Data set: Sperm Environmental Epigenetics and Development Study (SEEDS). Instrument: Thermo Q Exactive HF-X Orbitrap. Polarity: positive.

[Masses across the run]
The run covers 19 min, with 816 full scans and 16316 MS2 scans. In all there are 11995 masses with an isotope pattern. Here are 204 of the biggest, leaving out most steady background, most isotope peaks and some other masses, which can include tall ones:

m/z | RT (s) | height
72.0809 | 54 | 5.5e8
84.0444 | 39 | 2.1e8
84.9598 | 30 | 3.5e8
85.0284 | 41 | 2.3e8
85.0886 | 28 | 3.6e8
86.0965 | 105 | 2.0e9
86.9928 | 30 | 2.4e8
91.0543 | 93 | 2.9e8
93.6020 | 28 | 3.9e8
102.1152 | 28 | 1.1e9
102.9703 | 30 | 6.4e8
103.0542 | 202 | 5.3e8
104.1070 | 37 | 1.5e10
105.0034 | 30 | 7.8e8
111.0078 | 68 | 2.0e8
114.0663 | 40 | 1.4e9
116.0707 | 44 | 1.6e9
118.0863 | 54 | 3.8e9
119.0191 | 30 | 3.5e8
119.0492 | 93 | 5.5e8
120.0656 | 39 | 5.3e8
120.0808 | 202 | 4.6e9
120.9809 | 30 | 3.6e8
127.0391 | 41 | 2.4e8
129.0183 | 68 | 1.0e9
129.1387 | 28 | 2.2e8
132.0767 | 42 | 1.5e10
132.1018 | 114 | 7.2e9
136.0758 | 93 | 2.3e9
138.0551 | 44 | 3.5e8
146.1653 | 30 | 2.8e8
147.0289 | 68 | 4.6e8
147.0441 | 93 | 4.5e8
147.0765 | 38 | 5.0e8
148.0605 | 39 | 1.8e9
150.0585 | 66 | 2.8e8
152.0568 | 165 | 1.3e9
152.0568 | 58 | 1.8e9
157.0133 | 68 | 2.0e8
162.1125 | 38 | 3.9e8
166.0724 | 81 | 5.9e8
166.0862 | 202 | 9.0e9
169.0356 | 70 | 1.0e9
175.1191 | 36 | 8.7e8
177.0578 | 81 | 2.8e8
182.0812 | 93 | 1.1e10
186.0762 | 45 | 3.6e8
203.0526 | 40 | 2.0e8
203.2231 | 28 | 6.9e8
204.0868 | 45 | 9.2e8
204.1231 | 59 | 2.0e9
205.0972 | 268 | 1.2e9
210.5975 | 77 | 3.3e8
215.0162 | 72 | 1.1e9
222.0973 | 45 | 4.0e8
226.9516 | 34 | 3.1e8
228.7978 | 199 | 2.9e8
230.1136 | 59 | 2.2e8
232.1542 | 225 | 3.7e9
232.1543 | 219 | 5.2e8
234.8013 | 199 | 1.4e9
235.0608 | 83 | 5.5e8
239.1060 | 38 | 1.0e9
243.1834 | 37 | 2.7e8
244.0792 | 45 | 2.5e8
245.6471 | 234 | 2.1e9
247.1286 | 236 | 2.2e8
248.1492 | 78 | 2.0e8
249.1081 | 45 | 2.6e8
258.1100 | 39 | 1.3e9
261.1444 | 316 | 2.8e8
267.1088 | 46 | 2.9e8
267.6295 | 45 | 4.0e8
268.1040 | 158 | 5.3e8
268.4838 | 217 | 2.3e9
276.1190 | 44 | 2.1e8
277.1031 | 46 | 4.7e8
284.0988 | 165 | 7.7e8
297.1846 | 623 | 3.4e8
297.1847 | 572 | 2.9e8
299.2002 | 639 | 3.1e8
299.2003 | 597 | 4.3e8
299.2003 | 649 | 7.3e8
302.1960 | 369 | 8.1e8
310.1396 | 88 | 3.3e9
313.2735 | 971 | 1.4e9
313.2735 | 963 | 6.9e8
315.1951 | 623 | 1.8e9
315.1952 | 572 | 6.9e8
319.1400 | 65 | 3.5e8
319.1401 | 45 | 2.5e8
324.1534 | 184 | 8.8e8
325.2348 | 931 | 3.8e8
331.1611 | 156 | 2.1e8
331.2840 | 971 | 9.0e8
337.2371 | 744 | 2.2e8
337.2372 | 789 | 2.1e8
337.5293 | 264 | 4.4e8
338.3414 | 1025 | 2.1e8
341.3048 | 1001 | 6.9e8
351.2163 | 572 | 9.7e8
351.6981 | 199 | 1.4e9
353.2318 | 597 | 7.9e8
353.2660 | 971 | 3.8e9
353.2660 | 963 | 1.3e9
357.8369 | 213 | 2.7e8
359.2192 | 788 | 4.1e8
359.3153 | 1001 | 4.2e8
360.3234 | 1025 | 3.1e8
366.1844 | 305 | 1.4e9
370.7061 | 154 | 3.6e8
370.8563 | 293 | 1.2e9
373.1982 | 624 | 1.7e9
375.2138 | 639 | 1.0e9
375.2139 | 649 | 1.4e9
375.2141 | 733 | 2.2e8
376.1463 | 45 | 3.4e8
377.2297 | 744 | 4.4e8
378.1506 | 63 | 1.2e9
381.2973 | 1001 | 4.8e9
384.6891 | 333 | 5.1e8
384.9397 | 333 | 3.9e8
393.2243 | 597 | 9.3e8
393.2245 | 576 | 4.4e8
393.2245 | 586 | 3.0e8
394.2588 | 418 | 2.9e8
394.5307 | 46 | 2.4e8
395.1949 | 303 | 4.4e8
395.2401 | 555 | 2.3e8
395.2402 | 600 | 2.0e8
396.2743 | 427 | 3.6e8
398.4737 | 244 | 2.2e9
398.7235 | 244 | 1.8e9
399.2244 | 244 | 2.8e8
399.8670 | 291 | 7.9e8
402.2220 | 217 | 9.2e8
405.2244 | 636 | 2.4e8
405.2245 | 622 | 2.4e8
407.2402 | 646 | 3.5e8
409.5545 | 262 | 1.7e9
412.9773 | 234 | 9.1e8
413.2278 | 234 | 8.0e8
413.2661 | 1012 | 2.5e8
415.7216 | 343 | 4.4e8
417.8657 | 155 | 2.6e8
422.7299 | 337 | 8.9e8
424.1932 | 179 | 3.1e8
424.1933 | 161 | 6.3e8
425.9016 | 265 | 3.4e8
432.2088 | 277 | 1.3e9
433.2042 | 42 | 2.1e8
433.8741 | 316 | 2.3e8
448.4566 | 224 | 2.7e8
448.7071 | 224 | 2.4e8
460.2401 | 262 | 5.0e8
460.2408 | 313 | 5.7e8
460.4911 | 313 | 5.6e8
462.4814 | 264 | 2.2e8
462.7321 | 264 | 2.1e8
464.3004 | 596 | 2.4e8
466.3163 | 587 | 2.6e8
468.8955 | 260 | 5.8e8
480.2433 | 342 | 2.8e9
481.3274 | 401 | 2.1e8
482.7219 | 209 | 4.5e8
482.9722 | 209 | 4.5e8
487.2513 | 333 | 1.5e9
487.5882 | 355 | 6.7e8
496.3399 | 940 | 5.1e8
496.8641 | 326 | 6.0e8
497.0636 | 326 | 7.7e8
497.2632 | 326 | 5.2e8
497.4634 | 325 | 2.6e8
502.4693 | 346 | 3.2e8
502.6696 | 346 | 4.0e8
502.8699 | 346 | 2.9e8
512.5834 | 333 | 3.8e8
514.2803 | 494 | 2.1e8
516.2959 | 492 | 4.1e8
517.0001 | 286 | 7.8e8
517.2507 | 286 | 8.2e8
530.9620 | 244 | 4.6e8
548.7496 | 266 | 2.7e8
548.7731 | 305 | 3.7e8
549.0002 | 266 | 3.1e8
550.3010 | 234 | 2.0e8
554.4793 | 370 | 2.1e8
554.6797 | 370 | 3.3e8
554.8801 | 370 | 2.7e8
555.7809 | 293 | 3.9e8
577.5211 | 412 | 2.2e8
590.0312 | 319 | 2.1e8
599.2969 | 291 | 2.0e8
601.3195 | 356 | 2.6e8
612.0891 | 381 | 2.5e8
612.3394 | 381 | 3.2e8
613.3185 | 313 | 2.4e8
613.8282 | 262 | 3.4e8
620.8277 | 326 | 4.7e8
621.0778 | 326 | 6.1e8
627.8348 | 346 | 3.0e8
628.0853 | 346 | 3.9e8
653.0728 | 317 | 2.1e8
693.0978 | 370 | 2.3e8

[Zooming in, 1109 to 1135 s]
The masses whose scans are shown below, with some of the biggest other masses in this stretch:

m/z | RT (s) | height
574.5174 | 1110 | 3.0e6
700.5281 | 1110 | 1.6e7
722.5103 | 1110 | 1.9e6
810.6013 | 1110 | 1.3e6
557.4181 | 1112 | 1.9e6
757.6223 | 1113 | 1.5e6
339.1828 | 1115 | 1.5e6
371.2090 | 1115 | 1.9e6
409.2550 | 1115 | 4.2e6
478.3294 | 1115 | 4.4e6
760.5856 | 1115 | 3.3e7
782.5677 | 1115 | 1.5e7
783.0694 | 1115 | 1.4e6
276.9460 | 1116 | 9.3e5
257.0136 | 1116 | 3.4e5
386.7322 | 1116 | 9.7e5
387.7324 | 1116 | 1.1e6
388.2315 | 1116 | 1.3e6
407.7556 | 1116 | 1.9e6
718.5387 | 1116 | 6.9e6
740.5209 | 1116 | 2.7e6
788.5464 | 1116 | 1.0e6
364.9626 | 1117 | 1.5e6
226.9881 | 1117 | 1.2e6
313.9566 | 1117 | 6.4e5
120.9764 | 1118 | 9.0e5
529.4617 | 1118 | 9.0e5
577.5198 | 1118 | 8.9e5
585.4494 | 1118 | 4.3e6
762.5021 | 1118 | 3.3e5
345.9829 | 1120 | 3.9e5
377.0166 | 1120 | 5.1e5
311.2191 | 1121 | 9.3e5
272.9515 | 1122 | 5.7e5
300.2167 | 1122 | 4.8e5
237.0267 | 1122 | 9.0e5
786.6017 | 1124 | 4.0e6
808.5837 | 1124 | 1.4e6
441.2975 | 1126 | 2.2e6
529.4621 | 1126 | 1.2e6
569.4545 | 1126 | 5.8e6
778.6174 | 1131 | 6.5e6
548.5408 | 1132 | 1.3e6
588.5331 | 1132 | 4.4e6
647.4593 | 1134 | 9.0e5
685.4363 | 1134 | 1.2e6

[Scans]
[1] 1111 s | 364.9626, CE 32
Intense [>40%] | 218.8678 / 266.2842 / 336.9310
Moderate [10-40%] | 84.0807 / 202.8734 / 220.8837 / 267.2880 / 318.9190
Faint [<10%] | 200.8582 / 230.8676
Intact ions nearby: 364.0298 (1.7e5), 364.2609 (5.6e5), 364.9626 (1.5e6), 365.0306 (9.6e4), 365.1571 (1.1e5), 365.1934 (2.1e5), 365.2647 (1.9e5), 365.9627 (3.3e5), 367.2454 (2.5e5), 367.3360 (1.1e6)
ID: Likely inorganic or metal-containing ion.

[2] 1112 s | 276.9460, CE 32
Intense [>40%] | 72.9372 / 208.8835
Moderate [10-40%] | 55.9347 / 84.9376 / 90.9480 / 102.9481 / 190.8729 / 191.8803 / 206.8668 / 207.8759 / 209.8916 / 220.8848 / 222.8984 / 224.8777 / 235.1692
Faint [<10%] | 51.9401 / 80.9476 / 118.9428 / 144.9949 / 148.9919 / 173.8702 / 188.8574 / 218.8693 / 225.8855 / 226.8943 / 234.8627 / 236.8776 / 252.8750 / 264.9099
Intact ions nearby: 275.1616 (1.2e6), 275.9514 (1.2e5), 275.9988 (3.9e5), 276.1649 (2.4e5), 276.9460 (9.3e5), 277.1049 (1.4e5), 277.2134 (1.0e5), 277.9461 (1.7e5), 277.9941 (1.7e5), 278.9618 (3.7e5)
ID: Likely inorganic or metal-containing ion.

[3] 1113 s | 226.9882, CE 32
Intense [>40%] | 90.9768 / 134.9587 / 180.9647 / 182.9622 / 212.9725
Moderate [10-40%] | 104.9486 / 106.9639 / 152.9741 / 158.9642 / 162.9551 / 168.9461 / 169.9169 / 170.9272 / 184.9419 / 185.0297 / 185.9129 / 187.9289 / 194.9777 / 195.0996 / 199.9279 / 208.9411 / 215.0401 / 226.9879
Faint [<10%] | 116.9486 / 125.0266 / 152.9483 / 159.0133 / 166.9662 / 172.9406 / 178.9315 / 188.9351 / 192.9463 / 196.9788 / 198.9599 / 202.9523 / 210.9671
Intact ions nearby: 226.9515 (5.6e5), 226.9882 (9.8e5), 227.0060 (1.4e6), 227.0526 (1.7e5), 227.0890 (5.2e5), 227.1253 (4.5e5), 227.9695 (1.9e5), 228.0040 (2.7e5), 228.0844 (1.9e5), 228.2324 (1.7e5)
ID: Likely inorganic or metal-containing ion. The spectrum may be mixed.

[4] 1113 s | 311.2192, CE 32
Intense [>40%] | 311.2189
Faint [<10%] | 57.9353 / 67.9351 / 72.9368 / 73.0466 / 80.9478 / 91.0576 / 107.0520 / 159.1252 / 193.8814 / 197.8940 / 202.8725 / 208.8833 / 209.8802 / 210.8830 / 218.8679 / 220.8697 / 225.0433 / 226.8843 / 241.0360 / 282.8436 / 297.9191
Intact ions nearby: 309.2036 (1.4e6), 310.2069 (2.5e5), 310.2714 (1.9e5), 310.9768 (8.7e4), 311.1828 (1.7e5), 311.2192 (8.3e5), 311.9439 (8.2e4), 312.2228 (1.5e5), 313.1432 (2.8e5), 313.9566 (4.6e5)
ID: Probably not a sample metabolite as such: magnesium adduct ion, MgC18H32ONa+. This scan alone may not settle the call.

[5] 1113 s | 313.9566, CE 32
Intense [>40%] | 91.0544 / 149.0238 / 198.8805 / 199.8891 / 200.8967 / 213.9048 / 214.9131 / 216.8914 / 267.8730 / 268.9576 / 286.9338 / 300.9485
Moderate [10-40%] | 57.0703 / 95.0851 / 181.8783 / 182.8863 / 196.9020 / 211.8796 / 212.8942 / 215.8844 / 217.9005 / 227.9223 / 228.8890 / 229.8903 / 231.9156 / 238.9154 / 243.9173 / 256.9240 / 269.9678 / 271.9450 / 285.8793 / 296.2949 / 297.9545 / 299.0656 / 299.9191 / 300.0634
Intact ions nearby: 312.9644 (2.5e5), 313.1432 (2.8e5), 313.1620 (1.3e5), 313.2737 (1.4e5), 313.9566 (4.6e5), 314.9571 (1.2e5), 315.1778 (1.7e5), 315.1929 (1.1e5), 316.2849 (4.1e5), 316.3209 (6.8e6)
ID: Likely inorganic or metal-containing ion.

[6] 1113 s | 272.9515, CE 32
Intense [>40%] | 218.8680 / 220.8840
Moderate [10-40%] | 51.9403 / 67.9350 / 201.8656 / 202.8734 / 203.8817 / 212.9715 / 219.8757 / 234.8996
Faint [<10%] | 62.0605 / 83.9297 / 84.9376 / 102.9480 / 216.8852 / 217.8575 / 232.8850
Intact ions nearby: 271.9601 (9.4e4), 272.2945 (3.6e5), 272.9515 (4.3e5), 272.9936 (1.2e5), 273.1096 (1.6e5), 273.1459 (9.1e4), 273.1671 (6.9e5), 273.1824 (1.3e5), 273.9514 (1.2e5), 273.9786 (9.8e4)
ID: Likely inorganic or metal-containing ion. The spectrum may be mixed.

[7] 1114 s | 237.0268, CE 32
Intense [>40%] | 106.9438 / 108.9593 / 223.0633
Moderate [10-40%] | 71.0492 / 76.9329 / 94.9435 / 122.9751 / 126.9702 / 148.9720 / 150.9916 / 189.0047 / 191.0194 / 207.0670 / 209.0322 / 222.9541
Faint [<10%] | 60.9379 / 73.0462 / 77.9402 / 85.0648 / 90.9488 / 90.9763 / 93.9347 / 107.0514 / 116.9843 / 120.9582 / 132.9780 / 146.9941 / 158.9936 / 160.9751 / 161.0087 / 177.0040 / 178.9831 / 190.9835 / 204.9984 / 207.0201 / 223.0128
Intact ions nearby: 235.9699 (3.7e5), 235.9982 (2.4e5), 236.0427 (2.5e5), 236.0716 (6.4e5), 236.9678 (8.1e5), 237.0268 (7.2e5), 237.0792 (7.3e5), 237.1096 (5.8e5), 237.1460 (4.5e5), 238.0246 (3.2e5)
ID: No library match. No confident formula. By mass alone: 71.0492 C4H7O+. The spectrum may be mixed.

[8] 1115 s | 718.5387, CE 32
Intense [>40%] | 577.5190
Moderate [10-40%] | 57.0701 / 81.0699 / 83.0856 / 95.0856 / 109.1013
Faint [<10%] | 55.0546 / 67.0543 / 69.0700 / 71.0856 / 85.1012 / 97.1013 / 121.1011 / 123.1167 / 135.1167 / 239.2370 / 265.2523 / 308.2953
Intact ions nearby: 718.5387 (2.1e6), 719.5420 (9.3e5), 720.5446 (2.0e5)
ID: Level 3: PE 34:1 | C39H76NO8P | [M+H]+.
Peaks: 577.5190 C37H69O4+ | 308.2953 C20H38NO+ | 265.2523 C18H33O+ | 239.2370 C16H31O+ | 135.1167 C10H15+ | 123.1167 C9H15+ | 121.1011 C9H13+ | 109.1013 C8H13+ | 97.1013 C7H13+ | 95.0856 C7H11+ | 85.1012 C6H13+ | 83.0856 C6H11+ | 81.0699 C6H9+ | 71.0856 C5H11+ | 69.0700 C5H9+ | 67.0543 C5H7+ | 57.0701 C4H9+ | 55.0546 C4H7+

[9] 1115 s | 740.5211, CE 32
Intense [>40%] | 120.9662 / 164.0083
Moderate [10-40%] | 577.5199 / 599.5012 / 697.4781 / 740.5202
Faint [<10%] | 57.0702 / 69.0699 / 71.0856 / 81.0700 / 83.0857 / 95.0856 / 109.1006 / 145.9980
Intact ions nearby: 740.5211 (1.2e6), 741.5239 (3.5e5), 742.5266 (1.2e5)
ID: Elutes with scan 8, and the two masses fit one molecule, C39H76NO8P, as [M+H]+ there and [M+Na]+ here. That would make the ion C39H76NNaO8P+.
Peaks: 740.5202 C39H76NNaO8P+ precursor | 697.4781 C37H71NaO8P+ (loss of C2H5N) | 599.5012 C37H68NaO4+ | 577.5199 C37H69O4+ | 164.0083 C2H8NNaO4P+ | 145.9980 C2H6NNaO3P+ | 109.1006 C8H13+ | 95.0856 C7H11+ | 83.0857 C6H11+ | 81.0700 C6H9+ | 71.0856 C5H11+ | 69.0699 C5H9+ | 57.0702 C4H9+

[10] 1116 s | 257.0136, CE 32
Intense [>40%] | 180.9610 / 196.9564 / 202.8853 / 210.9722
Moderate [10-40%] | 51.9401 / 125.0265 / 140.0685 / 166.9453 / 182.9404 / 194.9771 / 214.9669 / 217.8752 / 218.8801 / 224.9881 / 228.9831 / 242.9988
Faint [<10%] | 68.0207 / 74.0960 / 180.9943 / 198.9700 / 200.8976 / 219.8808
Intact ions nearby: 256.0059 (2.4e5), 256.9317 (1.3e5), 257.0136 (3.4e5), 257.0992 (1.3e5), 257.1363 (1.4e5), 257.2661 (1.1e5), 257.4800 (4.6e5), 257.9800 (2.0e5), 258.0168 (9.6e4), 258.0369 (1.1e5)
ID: Likely inorganic or metal-containing ion. The spectrum may be mixed.

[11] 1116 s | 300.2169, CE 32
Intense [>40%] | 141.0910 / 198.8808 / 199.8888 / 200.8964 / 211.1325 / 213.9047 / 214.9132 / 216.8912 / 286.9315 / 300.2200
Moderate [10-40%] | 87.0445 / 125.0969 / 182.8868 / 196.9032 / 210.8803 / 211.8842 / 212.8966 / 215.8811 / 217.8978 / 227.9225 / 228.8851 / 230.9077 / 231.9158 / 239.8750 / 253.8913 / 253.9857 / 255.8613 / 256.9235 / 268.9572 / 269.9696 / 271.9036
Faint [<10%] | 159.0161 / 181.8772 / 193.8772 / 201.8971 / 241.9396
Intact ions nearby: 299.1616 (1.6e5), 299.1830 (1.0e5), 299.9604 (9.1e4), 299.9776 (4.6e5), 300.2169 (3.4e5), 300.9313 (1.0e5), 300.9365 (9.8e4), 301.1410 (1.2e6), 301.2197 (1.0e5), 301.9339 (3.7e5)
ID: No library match. No confident formula. By mass alone: 141.0910 C8H13O2+, 87.0445 C4H7O2+. The spectrum may be mixed.

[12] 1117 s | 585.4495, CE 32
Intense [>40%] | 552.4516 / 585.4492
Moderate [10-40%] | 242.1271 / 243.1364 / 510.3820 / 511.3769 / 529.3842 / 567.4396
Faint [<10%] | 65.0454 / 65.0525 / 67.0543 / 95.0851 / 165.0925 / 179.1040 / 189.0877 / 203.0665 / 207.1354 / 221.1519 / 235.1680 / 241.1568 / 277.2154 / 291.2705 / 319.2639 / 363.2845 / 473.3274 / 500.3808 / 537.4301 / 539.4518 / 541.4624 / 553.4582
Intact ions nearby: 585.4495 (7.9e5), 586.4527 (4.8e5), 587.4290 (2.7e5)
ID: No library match. Tentative formulas, best first: C35H62NaO5+, score 0.16. Precursor loses H2O to 567.4396. By mass alone: 95.0851 C7H11+.

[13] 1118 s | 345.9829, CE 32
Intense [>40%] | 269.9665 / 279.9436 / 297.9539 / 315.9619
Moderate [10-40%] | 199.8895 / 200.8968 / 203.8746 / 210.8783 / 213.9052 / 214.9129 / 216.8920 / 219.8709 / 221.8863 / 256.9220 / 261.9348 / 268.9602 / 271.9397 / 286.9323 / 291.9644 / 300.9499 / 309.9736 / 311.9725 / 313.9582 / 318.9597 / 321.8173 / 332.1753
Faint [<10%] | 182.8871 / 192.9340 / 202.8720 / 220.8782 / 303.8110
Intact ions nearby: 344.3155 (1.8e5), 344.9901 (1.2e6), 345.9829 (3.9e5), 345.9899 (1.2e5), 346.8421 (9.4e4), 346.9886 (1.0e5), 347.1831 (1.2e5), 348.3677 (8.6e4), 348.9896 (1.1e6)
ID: Likely inorganic or metal-containing ion.

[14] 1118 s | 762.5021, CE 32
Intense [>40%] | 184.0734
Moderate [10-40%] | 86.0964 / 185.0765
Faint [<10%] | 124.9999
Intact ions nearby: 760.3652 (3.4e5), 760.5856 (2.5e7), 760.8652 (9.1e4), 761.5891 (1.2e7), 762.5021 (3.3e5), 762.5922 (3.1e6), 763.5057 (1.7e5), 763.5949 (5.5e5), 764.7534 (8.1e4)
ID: Appears at about the same time as scan 8, and the two masses fit one molecule, C39H76NO8P, as [M+H]+ there and [M+2Na-H]+ here. Without that clue: Ion formula probably C41H74NNaO8P+. Likely class: Glycerophospholipids. The spectrum may be mixed.
Peaks: 86.0964 C5H12N+

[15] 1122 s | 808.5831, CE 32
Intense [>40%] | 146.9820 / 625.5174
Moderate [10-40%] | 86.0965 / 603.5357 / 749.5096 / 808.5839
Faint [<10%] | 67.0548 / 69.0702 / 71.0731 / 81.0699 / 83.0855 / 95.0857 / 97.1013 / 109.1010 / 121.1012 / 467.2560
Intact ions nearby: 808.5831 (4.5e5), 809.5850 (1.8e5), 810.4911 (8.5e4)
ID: Likely formula C44H84NO8P ([M+Na]+, ion C44H84NNaO8P+).
Peaks: 808.5839 C44H84NNaO8P+ precursor | 749.5096 C41H75NaO8P+ (loss of C3H9N) | 603.5357 C39H71O4+ | 146.9820 C2H5NaO4P+ | 121.1012 C9H13+ | 109.1010 C8H13+ | 97.1013 C7H13+ | 95.0857 C7H11+ | 86.0965 C5H12N+ | 83.0855 C6H11+ | 81.0699 C6H9+ | 69.0702 C5H9+ | 67.0548 C5H7+

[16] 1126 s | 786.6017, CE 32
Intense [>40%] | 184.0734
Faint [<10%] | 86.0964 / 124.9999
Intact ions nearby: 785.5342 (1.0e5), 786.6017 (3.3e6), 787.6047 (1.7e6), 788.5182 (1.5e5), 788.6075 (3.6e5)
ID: Elutes with scan 15, and the two masses fit one molecule, C44H84NO8P, as [M+Na]+ there and [M+H]+ here. [M+H]+ of PC 36:2, C44H84NO8P (rule-based lipid annotation).
Peaks: 184.0734 C5H15NO4P+ | 124.9999 C2H6O4P+ | 86.0964 C5H12N+

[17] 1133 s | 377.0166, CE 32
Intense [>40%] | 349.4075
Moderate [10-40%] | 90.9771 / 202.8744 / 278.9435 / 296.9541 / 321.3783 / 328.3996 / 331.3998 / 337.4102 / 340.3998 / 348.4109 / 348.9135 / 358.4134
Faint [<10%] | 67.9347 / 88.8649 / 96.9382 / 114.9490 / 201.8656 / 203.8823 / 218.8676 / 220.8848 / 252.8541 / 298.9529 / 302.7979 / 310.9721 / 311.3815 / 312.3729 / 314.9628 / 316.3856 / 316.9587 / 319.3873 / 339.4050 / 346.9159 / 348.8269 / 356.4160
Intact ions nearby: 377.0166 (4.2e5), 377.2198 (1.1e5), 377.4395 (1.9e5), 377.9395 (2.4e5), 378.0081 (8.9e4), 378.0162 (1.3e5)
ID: Likely inorganic or metal-containing ion. This scan alone may not settle the call.

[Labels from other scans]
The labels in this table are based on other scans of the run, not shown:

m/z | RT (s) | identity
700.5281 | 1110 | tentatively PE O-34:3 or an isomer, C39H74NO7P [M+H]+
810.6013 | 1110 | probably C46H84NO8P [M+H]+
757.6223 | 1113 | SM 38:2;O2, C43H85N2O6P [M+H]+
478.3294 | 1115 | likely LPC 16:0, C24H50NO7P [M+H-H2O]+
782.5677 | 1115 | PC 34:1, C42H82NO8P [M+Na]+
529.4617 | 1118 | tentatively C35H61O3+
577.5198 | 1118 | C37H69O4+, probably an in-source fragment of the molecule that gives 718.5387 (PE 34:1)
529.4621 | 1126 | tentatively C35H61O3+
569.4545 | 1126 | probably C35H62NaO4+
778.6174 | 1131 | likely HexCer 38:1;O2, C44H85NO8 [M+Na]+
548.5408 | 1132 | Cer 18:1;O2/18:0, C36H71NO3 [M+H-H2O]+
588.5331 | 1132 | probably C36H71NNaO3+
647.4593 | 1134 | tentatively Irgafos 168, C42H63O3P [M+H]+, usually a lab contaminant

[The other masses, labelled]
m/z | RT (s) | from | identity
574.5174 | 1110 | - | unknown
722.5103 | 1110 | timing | probably [M+Na]+ of the molecule that gives 700.5281 (tentatively PE O-34:3 or an isomer)
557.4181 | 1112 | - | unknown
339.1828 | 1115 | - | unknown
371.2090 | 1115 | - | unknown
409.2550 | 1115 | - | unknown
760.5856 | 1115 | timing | probably [M+H]+ of the molecule that gives 782.5677 (PC 34:1)
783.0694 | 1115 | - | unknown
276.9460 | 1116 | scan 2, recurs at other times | probably an inorganic or metal-containing ion (perhaps background, or a peak's tail)
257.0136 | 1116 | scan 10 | probably an inorganic or metal-containing ion
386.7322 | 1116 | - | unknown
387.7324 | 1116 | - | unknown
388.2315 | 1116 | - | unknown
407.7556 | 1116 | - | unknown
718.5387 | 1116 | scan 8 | PE 34:1, C39H76NO8P [M+H]+
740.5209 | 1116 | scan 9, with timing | probably [M+Na]+ of the molecule that gives 718.5387 (PE 34:1)
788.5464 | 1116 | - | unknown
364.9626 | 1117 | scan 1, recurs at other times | probably an inorganic or metal-containing ion (perhaps background, or a peak's tail)
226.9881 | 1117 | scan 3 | probably an inorganic or metal-containing ion
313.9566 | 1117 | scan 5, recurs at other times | probably an inorganic or metal-containing ion (perhaps background, or a peak's tail)
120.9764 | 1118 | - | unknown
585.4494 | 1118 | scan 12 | unknown
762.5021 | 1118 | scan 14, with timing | tentatively C41H74NNaO8P+ (the spectrum may be mixed), though it may just be [M+2Na-H]+ of the molecule that gives 718.5387 (PE 34:1)
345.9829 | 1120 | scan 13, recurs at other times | probably an inorganic or metal-containing ion (perhaps background, or a peak's tail)
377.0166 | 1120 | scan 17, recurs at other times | probably an inorganic or metal-containing ion (perhaps background, or a peak's tail)
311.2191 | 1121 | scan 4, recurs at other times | probably a magnesium adduct ion (perhaps background, or a peak's tail)
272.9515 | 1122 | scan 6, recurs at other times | probably an inorganic or metal-containing ion (perhaps background, or a peak's tail)
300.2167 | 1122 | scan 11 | unknown
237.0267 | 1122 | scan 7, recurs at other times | unknown (perhaps background, or a peak's tail)
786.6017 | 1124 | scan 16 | PC 36:2, C44H84NO8P [M+H]+
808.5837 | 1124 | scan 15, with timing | probably [M+Na]+ of the molecule that gives 786.6017 (PC 36:2)
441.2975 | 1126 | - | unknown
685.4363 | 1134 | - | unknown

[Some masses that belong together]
- At 1110 s, 2 masses probably come from one molecule, tentatively PE O-34:3 or an isomer (C39H74NO7P): 700.5281 [M+H]+ and 722.5103 [M+Na]+.
- At 1115 s, 2 masses probably come from one molecule, PC 34:1 (C42H82NO8P): 782.5677 [M+Na]+ and 760.5856 [M+H]+.
- At 1116 s, 3 masses probably come from one molecule, PE 34:1 (C39H76NO8P): 718.5387 [M+H]+, 740.5209 [M+Na]+ and 577.5198 fragment.
- At 1124 s, 2 masses probably come from one molecule, PC 36:2 (C44H84NO8P): 786.6017 [M+H]+ and 808.5837 [M+Na]+.